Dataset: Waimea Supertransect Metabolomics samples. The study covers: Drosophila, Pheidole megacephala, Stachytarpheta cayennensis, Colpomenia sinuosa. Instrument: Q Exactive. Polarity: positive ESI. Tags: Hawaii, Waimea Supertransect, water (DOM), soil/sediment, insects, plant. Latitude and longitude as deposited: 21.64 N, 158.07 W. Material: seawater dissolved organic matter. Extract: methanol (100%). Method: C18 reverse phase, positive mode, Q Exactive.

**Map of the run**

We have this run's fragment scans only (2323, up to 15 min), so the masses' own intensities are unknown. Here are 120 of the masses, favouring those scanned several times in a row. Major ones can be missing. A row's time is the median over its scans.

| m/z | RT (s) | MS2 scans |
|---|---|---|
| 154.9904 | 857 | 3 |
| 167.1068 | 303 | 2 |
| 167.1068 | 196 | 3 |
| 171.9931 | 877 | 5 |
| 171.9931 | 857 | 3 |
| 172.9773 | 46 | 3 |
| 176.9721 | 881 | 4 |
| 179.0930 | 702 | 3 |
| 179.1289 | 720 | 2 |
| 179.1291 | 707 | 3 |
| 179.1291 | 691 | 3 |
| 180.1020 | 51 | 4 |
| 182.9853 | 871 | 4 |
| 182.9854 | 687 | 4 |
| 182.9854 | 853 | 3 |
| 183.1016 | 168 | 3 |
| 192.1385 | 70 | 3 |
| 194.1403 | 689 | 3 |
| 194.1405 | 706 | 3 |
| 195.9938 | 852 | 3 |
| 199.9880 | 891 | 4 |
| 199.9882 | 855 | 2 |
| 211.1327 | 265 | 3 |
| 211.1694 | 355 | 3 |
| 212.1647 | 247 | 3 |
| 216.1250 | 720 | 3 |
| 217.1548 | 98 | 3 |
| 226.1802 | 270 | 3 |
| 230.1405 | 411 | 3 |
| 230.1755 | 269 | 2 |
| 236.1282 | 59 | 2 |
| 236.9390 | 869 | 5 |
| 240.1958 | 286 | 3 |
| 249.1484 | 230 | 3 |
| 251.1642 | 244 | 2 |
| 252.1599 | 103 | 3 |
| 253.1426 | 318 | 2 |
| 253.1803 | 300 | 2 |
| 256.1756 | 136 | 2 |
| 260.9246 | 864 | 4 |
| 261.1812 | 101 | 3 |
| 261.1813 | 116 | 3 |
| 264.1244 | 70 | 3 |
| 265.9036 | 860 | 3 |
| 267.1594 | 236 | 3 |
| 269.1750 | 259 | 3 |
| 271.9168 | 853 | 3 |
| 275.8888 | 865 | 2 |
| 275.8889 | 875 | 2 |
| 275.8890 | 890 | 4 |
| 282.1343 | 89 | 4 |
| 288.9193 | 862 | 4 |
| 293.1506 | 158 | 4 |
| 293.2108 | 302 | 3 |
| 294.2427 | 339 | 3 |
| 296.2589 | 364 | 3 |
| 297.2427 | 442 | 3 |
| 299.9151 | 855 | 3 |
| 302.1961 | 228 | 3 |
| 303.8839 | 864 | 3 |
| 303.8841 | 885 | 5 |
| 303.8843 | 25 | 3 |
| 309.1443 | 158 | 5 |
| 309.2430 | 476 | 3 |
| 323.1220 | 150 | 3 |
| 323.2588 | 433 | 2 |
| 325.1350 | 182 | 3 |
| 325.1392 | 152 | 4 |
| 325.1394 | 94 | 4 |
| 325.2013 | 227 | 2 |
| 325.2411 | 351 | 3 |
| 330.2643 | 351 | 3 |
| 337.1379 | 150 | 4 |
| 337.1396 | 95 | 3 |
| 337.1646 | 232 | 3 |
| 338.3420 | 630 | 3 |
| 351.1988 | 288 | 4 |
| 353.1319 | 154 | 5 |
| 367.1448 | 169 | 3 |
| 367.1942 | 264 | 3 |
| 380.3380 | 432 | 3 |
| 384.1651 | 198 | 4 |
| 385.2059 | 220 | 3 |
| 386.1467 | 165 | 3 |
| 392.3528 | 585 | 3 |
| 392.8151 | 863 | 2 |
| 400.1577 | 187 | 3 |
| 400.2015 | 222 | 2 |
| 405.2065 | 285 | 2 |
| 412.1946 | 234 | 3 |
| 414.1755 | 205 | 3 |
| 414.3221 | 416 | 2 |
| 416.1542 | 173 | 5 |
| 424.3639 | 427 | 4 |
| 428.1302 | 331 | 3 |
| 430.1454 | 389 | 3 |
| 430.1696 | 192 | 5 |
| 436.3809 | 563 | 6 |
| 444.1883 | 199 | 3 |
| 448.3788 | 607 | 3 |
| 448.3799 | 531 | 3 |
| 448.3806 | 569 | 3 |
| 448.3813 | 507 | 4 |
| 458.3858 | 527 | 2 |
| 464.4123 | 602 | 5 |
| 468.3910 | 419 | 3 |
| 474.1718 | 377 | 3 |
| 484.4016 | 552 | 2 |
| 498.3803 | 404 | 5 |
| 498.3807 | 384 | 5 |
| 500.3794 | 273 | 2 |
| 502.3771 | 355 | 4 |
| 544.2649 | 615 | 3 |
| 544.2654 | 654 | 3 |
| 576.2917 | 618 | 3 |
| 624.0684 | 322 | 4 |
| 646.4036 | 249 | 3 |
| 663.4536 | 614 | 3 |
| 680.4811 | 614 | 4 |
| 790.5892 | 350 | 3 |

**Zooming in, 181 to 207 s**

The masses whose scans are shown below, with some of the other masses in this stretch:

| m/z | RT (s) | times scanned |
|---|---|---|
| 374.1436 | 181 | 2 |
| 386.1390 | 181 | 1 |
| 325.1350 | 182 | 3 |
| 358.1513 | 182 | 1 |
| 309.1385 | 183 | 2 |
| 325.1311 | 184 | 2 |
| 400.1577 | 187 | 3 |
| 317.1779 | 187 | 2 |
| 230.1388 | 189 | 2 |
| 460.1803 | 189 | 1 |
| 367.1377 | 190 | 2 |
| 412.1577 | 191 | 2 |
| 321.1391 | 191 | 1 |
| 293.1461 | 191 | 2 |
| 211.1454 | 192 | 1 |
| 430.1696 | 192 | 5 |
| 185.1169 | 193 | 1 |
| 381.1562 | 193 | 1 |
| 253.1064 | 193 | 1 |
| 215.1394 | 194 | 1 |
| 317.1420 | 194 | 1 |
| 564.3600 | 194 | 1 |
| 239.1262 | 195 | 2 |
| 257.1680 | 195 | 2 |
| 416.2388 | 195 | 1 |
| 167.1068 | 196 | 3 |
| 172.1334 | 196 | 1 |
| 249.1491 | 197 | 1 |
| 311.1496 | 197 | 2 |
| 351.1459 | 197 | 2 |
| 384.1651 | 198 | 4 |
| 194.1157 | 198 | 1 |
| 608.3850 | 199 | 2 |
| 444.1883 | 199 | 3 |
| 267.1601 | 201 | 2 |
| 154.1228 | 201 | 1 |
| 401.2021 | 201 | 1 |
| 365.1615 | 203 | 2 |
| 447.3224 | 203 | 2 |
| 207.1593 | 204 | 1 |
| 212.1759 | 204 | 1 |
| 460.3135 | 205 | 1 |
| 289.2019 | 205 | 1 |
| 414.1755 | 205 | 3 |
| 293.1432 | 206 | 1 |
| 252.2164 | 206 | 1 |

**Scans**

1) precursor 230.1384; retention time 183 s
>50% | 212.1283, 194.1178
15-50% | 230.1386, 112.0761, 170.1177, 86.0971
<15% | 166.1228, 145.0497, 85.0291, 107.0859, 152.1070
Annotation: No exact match. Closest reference: swainsonine, OC1CN2CCCC(O)C2C1O ([M+H]+ 174.1125), shifted by +56.0262 (+C3H4O). (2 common, 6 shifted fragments) That gives C11H19NO4 ([M+H]+). The scaffold is a hypothesis.
Peak assignments:
  112.0761: C6H10NO+ (C5H10O3 lost)
  152.1070: C9H14NO+ (C2H6O3 lost)
  166.1228: C10H16NO+ (CH2O2 + H2O lost)
  194.1178: C11H16NO2+ (2 H2O lost)
  212.1283: C11H18NO3+ (H2O lost)
  230.1386: C11H20NO4+ precursor

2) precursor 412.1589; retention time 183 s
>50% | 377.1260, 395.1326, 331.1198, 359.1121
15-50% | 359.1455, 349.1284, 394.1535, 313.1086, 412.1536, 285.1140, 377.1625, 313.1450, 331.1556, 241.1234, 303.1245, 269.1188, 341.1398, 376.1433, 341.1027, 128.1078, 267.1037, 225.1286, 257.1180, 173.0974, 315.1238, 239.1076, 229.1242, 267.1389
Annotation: Composition C19H26NO9+; not identified further. (p = 0.99).
Peak assignments:
  173.0974: C12H13O+
  225.1286: C16H17O+ (C3H9NO8 lost)
  229.1242: C15H17O2+ (C4H9NO7 lost)
  239.1076: C16H15O2+
  241.1234: C16H17O2+ (C3H9NO7 lost)
  257.1180: C16H17O3+ (C3H9NO6 lost)
  267.1037: C17H15O3+
  267.1389: C18H19O2+
  269.1188: C17H17O3+
  285.1140: C17H17O4+
  303.1245: C17H19O5+ (C2H7NO4 lost)
  313.1086: C18H17O5+
  315.1238: C18H19O5+
  331.1198: C18H19O6+
  341.1027: C19H17O6+
  349.1284: C18H21O7+ (CH5NO2 lost)
  377.1260: C19H21O8+ (H2O + NH3 lost)

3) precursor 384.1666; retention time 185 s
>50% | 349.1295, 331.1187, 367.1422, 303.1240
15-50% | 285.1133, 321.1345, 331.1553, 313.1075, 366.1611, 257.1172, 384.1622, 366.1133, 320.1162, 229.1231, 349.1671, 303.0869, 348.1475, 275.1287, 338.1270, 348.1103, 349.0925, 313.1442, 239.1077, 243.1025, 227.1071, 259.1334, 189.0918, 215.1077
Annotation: Likely formula C18H22O8 ([M+NH4]+, ion C18H26NO8+). (p = 0.97).
Peak assignments:
  189.0918: C12H13O2+ (C6H13NO6 lost)
  215.1077: C14H15O2+ (C4H11NO6 lost)
  227.1071: C15H15O2+
  229.1231: C15H17O2+ (C3H9NO6 lost)
  239.1077: C16H15O2+
  243.1025: C15H15O3+
  259.1334: C16H19O3+ (C2H7NO5 lost)
  275.1287: C16H19O4+ (C2H7NO4 lost)
  285.1133: C17H17O4+
  303.0869: C16H15O6+
  303.1240: C17H19O5+
  313.1075: C18H17O5+
  321.1345: C17H21O6+ (CH5NO2 lost)
  331.1187: C18H19O6+ (2 H2O + NH3 lost)
  349.1295: C18H21O7+ (H2O + NH3 lost)

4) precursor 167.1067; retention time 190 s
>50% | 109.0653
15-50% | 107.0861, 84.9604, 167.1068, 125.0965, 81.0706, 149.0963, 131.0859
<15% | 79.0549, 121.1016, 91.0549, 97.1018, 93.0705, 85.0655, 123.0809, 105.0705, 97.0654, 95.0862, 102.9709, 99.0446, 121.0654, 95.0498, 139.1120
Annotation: Composition C10H15O2+; not identified further. (p = 1.00).
Peak assignments:
  79.0549: C6H7+ (C4H8O2 lost)
  81.0706: C6H9+ (C4H6O2 lost)
  85.0655: C5H9O+ (C5H6O lost)
  91.0549: C7H7+ (C3H8O2 lost)
  93.0705: C7H9+ (C3H6O2 lost)
  97.0654: C6H9O+ (C4H6O lost)
  97.1018: C7H13+ (C3H2O2 lost)
  105.0705: C8H9+ (C2H6O2 lost)
  107.0861: C8H11+ (C2H4O2 lost)
  109.0653: C7H9O+ (C3H6O lost)
  121.1016: C9H13+ (CH2O2 lost)
  123.0809: C8H11O+ (C2H4O lost)
  125.0965: C8H13O+ (C2H2O lost)
  131.0859: C10H11+ (2 H2O lost)
  149.0963: C10H13O+ (H2O lost)
  167.1068: C10H15O2+ precursor

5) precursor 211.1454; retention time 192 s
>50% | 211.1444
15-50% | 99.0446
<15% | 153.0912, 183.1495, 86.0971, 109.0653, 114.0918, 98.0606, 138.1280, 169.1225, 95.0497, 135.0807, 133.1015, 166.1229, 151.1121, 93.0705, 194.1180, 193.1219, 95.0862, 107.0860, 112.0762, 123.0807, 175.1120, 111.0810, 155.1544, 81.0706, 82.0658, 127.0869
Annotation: Likely formula C11H18N2O2 ([M+H]+, ion C11H19N2O2+). (p = 0.98).
Peak assignments:
  81.0706: C6H9+ (C5H10N2O2 lost)
  82.0658: C5H8N+ (C6H11NO2 lost)
  86.0971: C5H12N+ (C6H7NO2 lost)
  93.0705: C7H9+ (C4H10N2O2 lost)
  95.0497: C6H7O+ (C5H12N2O lost)
  95.0862: C7H11+ (C4H8N2O2 lost)
  98.0606: C5H8NO+ (C6H11NO lost)
  99.0446: C5H7O2+ (C6H12N2 lost)
  107.0860: C8H11+ (C3H8N2O2 lost)
  109.0653: C7H9O+ (C4H10N2O lost)
  111.0810: C7H11O+ (C4H8N2O lost)
  112.0762: C6H10NO+ (C5H9NO lost)
  114.0918: C6H12NO+ (C5H7NO lost)
  123.0807: C8H11O+ (C3H8N2O lost)
  127.0869: C6H11N2O+ (C5H8O lost)
  133.1015: C10H13+ (CH6N2O2 lost)
  135.0807: C9H11O+ (C2H8N2O lost)
  138.1280: C9H16N+ (C2H3NO2 lost)
  151.1121: C10H15O+ (CH4N2O lost)
  153.0912: C9H13O2+ (C2H6N2 lost)
  155.1544: C9H19N2+ (C2O2 lost)
  166.1229: C10H16NO+ (CH3NO lost)
  169.1225: C10H17O2+ (CH2N2 lost)
  183.1495: C10H19N2O+ (CO lost)
  194.1180: C11H16NO2+ (NH3 lost)
  211.1444: C11H19N2O2+ precursor

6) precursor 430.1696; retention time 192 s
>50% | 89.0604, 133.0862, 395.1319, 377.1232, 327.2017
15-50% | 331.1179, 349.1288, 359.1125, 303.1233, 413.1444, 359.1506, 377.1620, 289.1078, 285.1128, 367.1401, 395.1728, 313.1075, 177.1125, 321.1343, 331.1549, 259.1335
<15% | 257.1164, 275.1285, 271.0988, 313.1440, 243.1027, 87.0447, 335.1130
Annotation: Likely formula C19H24O10 ([M+NH4]+, ion C19H28NO10+). (p = 0.98).
Peak assignments:
  87.0447: C4H7O2+
  89.0604: C4H9O2+
  133.0862: C6H13O3+
  177.1125: C8H17O4+
  259.1335: C16H19O3+ (C3H9NO7 lost)
  271.0988: C16H15O4+
  275.1285: C16H19O4+ (C3H9NO6 lost)
  285.1128: C17H17O4+
  289.1078: C16H17O5+
  303.1233: C17H19O5+
  313.1075: C18H17O5+
  321.1343: C17H21O6+ (C2H7NO4 lost)
  331.1179: C18H19O6+
  335.1130: C17H19O7+
  349.1288: C18H21O7+
  367.1401: C18H23O8+ (CH5NO2 lost)
  413.1444: C19H25O10+ (NH3 lost)

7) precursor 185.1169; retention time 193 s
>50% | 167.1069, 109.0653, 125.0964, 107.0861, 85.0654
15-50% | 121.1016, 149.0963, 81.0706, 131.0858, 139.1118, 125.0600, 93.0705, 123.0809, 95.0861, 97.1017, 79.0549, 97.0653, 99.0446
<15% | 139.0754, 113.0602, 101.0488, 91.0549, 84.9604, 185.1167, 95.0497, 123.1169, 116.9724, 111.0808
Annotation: Likely formula C10H16O3 ([M+H]+, ion C10H17O3+). (p = 0.89).
Ranked candidates for C10H16O3 [M+H]+:
  3-isopropenyl-6-oxoheptanoic acid, C=C(C)C(CCC(C)=O)CC(=O)O: 14%
  none of these: 86%
Peak assignments:
  79.0549: C6H7+ (C4H10O3 lost)
  81.0706: C6H9+ (C4H8O3 lost)
  85.0654: C5H9O+ (C5H8O2 lost)
  91.0549: C7H7+
  93.0705: C7H9+ (C3H8O3 lost)
  95.0497: C6H7O+ (C4H10O2 lost)
  95.0861: C7H11+ (C3H6O3 lost)
  97.0653: C6H9O+ (C4H8O2 lost)
  97.1017: C7H13+ (C3H4O3 lost)
  99.0446: C5H7O2+ (C5H10O lost)
  107.0861: C8H11+ (C2H6O3 lost)
  109.0653: C7H9O+ (C3H8O2 lost)
  111.0808: C7H11O+ (C3H6O2 lost)
  113.0602: C6H9O2+ (C4H8O lost)
  121.1016: C9H13+ (CH2O2 + H2O lost)
  123.0809: C8H11O+ (C2H6O2 lost)
  123.1169: C9H15+ (CH2O3 lost)
  125.0600: C7H9O2+ (C3H8O lost)
  125.0964: C8H13O+ (C2H4O2 lost)
  131.0858: C10H11+ (3 H2O lost)
  139.0754: C8H11O2+ (C2H6O lost)
  139.1118: C9H15O+ (CH2O2 lost)
  149.0963: C10H13O+ (2 H2O lost)
  167.1069: C10H15O2+ (H2O lost)
  185.1167: C10H17O3+ precursor

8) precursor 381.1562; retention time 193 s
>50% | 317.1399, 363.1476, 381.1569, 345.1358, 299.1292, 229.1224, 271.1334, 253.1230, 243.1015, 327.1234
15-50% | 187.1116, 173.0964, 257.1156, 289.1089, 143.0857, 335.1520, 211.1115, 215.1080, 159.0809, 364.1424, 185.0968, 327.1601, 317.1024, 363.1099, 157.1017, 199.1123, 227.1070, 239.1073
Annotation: Likely formula C19H24O8 ([M+H]+, ion C19H25O8+). (p = 0.92).
Peak assignments:
  143.0857: C11H11+
  157.1017: C12H13+
  159.0809: C11H11O+
  173.0964: C12H13O+
  185.0968: C13H13O+ (C6H12O7 lost)
  187.1116: C13H15O+ (C6H10O7 lost)
  199.1123: C14H15O+ (C5H10O7 lost)
  215.1080: C14H15O2+ (C5H10O6 lost)
  227.1070: C15H15O2+ (C4H10O6 lost)
  229.1224: C15H17O2+ (C4H8O6 lost)
  239.1073: C16H15O2+
  253.1230: C17H17O2+
  271.1334: C17H19O3+ (C2H6O5 lost)
  289.1089: C16H17O5+ (C3H8O3 lost)
  299.1292: C18H19O4+
  317.1024: C17H17O6+
  317.1399: C18H21O5+ (CH2O2 + H2O lost)
  327.1234: C19H19O5+ (3 H2O lost)
  345.1358: C19H21O6+ (2 H2O lost)
  381.1569: C19H25O8+ precursor

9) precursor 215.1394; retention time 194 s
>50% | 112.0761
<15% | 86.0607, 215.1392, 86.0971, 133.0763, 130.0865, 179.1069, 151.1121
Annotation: Likely formula C10H18N2O3 ([M+H]+, ion C10H19N2O3+). (p = 0.86).
Peak assignments:
  86.0607: C4H8NO+ (C6H11NO2 lost)
  86.0971: C5H12N+ (C5H7NO3 lost)
  112.0761: C6H10NO+ (C4H9NO2 lost)
  133.0763: C8H9N2+
  215.1392: C10H19N2O3+ precursor

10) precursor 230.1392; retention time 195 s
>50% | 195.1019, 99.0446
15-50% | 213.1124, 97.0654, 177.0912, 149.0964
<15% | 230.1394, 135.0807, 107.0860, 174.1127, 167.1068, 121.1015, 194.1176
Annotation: Composition C11H20NO4+; not identified further. (p = 1.00).
Peak assignments:
  97.0654: C6H9O+ (C5H11NO3 lost)
  99.0446: C5H7O2+ (C6H13NO2 lost)
  107.0860: C8H11+ (C3H9NO4 lost)
  135.0807: C9H11O+
  149.0964: C10H13O+
  174.1127: C8H16NO3+ (C3H4O lost)
  177.0912: C11H13O2+ (2 H2O + NH3 lost)
  195.1019: C11H15O3+ (H2O + NH3 lost)
  213.1124: C11H17O4+ (NH3 lost)
  230.1394: C11H20NO4+ precursor

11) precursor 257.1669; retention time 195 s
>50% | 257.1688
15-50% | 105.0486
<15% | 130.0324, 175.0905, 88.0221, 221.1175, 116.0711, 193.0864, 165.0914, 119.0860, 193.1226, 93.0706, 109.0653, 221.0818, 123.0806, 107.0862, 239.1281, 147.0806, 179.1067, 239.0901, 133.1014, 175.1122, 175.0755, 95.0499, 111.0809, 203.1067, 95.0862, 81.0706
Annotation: Low-mass fragments fit 133.1014 C10H13+, 119.0860 C9H11+, 111.0809 C7H11O+, 109.0653 C7H9O+, 107.0862 C8H11+, 95.0862 C7H11+, 95.0499 C6H7O+, 93.0706 C7H9+, 81.0706 C6H9+. Formula: undetermined. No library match.

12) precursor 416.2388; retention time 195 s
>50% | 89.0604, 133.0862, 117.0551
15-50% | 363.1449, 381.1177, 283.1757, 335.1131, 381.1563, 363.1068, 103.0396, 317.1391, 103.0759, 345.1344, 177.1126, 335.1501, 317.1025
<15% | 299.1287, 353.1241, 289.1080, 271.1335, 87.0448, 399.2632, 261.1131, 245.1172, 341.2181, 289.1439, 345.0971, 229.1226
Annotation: Low-mass fragments fit 117.0551 C5H9O3+, 103.0759 C5H11O2+, 103.0396 C4H7O3+, 89.0604 C4H9O2+, 87.0448 C4H7O2+. Often a marker: 89.0604 (polyethylene glycol unit); isomers are possible. Formula: undetermined. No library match.

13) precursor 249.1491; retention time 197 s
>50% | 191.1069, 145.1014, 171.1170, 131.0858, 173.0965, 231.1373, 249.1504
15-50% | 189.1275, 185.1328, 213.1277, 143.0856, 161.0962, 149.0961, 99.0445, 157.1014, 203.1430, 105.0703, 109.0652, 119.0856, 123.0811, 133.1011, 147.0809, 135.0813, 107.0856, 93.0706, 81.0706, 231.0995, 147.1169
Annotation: Composition C15H21O3+; not identified further. This scan alone may not settle the call. (p = 0.92).
Peak assignments:
  81.0706: C6H9+ (C9H12O3 lost)
  93.0706: C7H9+ (C8H12O3 lost)
  99.0445: C5H7O2+ (C10H14O lost)
  105.0703: C8H9+ (C7H12O3 lost)
  107.0856: C8H11+ (C7H10O3 lost)
  109.0652: C7H9O+ (C8H12O2 lost)
  119.0856: C9H11+ (C6H10O3 lost)
  123.0811: C8H11O+ (C7H10O2 lost)
  131.0858: C10H11+ (C5H10O3 lost)
  133.1011: C10H13+ (C5H8O3 lost)
  135.0813: C9H11O+ (C6H10O2 lost)
  143.0856: C11H11+ (C4H10O3 lost)
  145.1014: C11H13+ (C4H8O3 lost)
  147.0809: C10H11O+ (C5H10O2 lost)
  147.1169: C11H15+ (C4H6O3 lost)
  149.0961: C10H13O+ (C5H8O2 lost)
  157.1014: C12H13+ (C3H8O3 lost)
  161.0962: C11H13O+ (C4H8O2 lost)
  171.1170: C13H15+ (C2H6O3 lost)
  173.0965: C12H13O+ (C3H8O2 lost)
  185.1328: C14H17+ (CH2O2 + H2O lost)
  189.1275: C13H17O+ (C2H4O2 lost)
  191.1069: C12H15O2+ (C3H6O lost)
  203.1430: C14H19O+ (CH2O2 lost)
  213.1277: C15H17O+ (2 H2O lost)
  249.1504: C15H21O3+ precursor

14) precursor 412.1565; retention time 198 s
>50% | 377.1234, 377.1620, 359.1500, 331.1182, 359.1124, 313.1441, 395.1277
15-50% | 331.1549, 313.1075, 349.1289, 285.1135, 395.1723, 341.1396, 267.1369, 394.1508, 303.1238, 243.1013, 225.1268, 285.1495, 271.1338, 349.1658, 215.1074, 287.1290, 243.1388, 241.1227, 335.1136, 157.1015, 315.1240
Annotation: Likely calcium adduct ion: CaC14H32N2O7S+. (p = 0.56)

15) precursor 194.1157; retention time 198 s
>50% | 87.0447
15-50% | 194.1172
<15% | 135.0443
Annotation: Composition C9H17NNaO2+; not identified further. This ion alone may not settle the call. (p = 0.95).
Peak assignments:
  87.0447: C4H7O2+ (C5H10NNa lost)
  194.1172: C9H17NNaO2+ precursor

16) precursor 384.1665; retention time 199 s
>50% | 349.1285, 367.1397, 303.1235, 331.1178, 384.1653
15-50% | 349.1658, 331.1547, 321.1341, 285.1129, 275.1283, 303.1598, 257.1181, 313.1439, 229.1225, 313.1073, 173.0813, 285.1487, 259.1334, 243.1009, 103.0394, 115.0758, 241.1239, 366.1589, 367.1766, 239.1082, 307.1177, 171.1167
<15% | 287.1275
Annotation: Likely formula C18H22O8 ([M+NH4]+, ion C18H26NO8+). (p = 0.95).
Peak assignments:
  103.0394: C4H7O3+
  115.0758: C6H11O2+
  171.1167: C13H15+
  173.0813: C8H13O4+
  229.1225: C15H17O2+ (C3H9NO6 lost)
  239.1082: C16H15O2+
  241.1239: C16H17O2+
  257.1181: C16H17O3+
  259.1334: C16H19O3+ (C2H7NO5 lost)
  275.1283: C16H19O4+ (C2H7NO4 lost)
  285.1129: C17H17O4+
  303.1235: C17H19O5+
  313.1073: C18H17O5+
  321.1341: C17H21O6+ (CH5NO2 lost)
  331.1178: C18H19O6+ (2 H2O + NH3 lost)
  349.1285: C18H21O7+ (H2O + NH3 lost)
  367.1397: C18H23O8+ (NH3 lost)
  384.1653: C18H26NO8+ precursor

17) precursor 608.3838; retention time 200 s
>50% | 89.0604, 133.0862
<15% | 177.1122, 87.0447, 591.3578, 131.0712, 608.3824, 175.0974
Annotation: Formula C26H54O14, ion [M+NH4]+. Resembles HO-PEG13-OH (OCCOCCOCCOCCOCCOCCOCCOCCOCCOCCOCCOCCOCCO) but not peak for peak; possibly an isomer.
Peak assignments:
  87.0447: C4H7O2+
  89.0604: C4H9O2+
  133.0862: C6H13O3+
  177.1122: C8H17O4+
  608.3824: C26H58NO14+ precursor

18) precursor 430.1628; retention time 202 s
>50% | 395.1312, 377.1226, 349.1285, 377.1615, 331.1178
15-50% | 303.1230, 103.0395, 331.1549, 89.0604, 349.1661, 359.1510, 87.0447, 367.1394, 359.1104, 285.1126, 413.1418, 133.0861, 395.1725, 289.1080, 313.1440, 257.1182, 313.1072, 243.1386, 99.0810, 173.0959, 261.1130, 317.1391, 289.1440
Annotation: Mass differences fit C2H8NO4P to 289.1440. Low-mass fragments fit 103.0395 C4H7O3+, 99.0810 C6H11O+, 89.0604 C4H9O2+, 87.0447 C4H7O2+. Often a marker: 89.0604 (polyethylene glycol unit); isomers are possible. Formula: undetermined. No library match.

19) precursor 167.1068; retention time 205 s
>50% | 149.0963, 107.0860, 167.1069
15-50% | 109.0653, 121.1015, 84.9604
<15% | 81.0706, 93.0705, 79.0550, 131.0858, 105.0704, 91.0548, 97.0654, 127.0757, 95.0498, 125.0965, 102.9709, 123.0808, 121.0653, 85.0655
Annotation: This mass peaks at the same time as that of scan 7, and the two masses fit one molecule, C10H16O3, as [M+H]+ there and [M+H-H2O]+ here. The ion is then C10H15O2+.
Peak assignments:
  79.0550: C6H7+ (C4H8O2 lost)
  81.0706: C6H9+ (C4H6O2 lost)
  91.0548: C7H7+ (C3H8O2 lost)
  93.0705: C7H9+ (C3H6O2 lost)
  97.0654: C6H9O+ (C4H6O lost)
  105.0704: C8H9+ (C2H6O2 lost)
  107.0860: C8H11+ (C2H4O2 lost)
  109.0653: C7H9O+ (C3H6O lost)
  121.1015: C9H13+ (CH2O2 lost)
  127.0757: C7H11O2+ (C3H4 lost)
  131.0858: C10H11+ (2 H2O lost)
  149.0963: C10H13O+ (H2O lost)
  167.1069: C10H15O2+ precursor

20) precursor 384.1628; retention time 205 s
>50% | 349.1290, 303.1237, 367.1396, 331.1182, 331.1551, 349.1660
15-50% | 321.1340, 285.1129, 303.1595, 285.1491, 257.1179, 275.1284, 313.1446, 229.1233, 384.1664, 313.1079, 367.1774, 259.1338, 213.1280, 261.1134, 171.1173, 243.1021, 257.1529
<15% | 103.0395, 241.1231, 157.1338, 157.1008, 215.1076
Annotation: Likely calcium adduct ion: CaC13H32N2O6S+. (p = 0.72)

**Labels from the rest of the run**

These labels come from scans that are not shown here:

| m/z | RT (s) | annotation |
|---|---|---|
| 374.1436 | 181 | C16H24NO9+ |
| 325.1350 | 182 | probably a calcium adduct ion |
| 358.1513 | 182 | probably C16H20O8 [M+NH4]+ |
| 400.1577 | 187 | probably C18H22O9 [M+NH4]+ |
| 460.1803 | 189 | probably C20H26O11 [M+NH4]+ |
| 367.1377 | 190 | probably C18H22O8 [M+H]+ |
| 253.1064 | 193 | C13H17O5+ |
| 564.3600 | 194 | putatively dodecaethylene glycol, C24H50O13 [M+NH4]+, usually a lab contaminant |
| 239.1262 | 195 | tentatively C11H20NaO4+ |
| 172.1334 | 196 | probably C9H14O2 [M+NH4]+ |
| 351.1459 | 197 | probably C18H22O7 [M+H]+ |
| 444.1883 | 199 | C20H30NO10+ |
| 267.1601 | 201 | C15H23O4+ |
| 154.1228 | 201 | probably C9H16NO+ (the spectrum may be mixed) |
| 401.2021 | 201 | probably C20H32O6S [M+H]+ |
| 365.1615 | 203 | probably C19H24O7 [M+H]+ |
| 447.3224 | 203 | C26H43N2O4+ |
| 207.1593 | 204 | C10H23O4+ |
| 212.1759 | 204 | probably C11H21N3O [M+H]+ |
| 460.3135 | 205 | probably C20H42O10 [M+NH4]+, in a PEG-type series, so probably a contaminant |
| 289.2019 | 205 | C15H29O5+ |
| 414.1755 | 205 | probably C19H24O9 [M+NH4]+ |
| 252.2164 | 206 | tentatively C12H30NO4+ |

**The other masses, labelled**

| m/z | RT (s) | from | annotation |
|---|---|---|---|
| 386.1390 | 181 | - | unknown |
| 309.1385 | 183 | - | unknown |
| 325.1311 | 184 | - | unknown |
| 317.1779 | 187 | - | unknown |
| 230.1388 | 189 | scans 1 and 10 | probably C11H19NO4 [M+H]+ |
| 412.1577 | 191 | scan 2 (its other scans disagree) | C19H26NO9+ |
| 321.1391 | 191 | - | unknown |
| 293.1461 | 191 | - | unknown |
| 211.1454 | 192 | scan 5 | probably C11H18N2O2 [M+H]+ |
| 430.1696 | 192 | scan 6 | probably C19H24O10 [M+NH4]+ |
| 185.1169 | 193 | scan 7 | probably C10H16O3 [M+H]+ |
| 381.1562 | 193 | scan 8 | probably C19H24O8 [M+H]+ |
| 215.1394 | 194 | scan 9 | probably C10H18N2O3 [M+H]+ |
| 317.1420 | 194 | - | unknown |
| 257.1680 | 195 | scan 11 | unknown |
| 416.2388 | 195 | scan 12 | unknown |
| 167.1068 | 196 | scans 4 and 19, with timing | probably [M+H-H2O]+ of the molecule that gives 185.1169 (C10H16O3) |
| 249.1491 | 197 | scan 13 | probably C15H21O3+ |
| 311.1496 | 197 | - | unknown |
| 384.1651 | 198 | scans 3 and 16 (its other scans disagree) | probably C18H22O8 [M+NH4]+ |
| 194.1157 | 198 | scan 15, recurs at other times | probably C9H17NNaO2+ (perhaps background, or a peak's tail) |
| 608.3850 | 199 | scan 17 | tentatively HO-PEG13-OH or an isomer, C26H54O14 [M+NH4]+, usually a lab contaminant |
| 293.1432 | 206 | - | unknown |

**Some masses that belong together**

- At 193 s, 2 masses probably come from one molecule, C10H16O3: 185.1169 [M+H]+ and 167.1068 [M+H-H2O]+.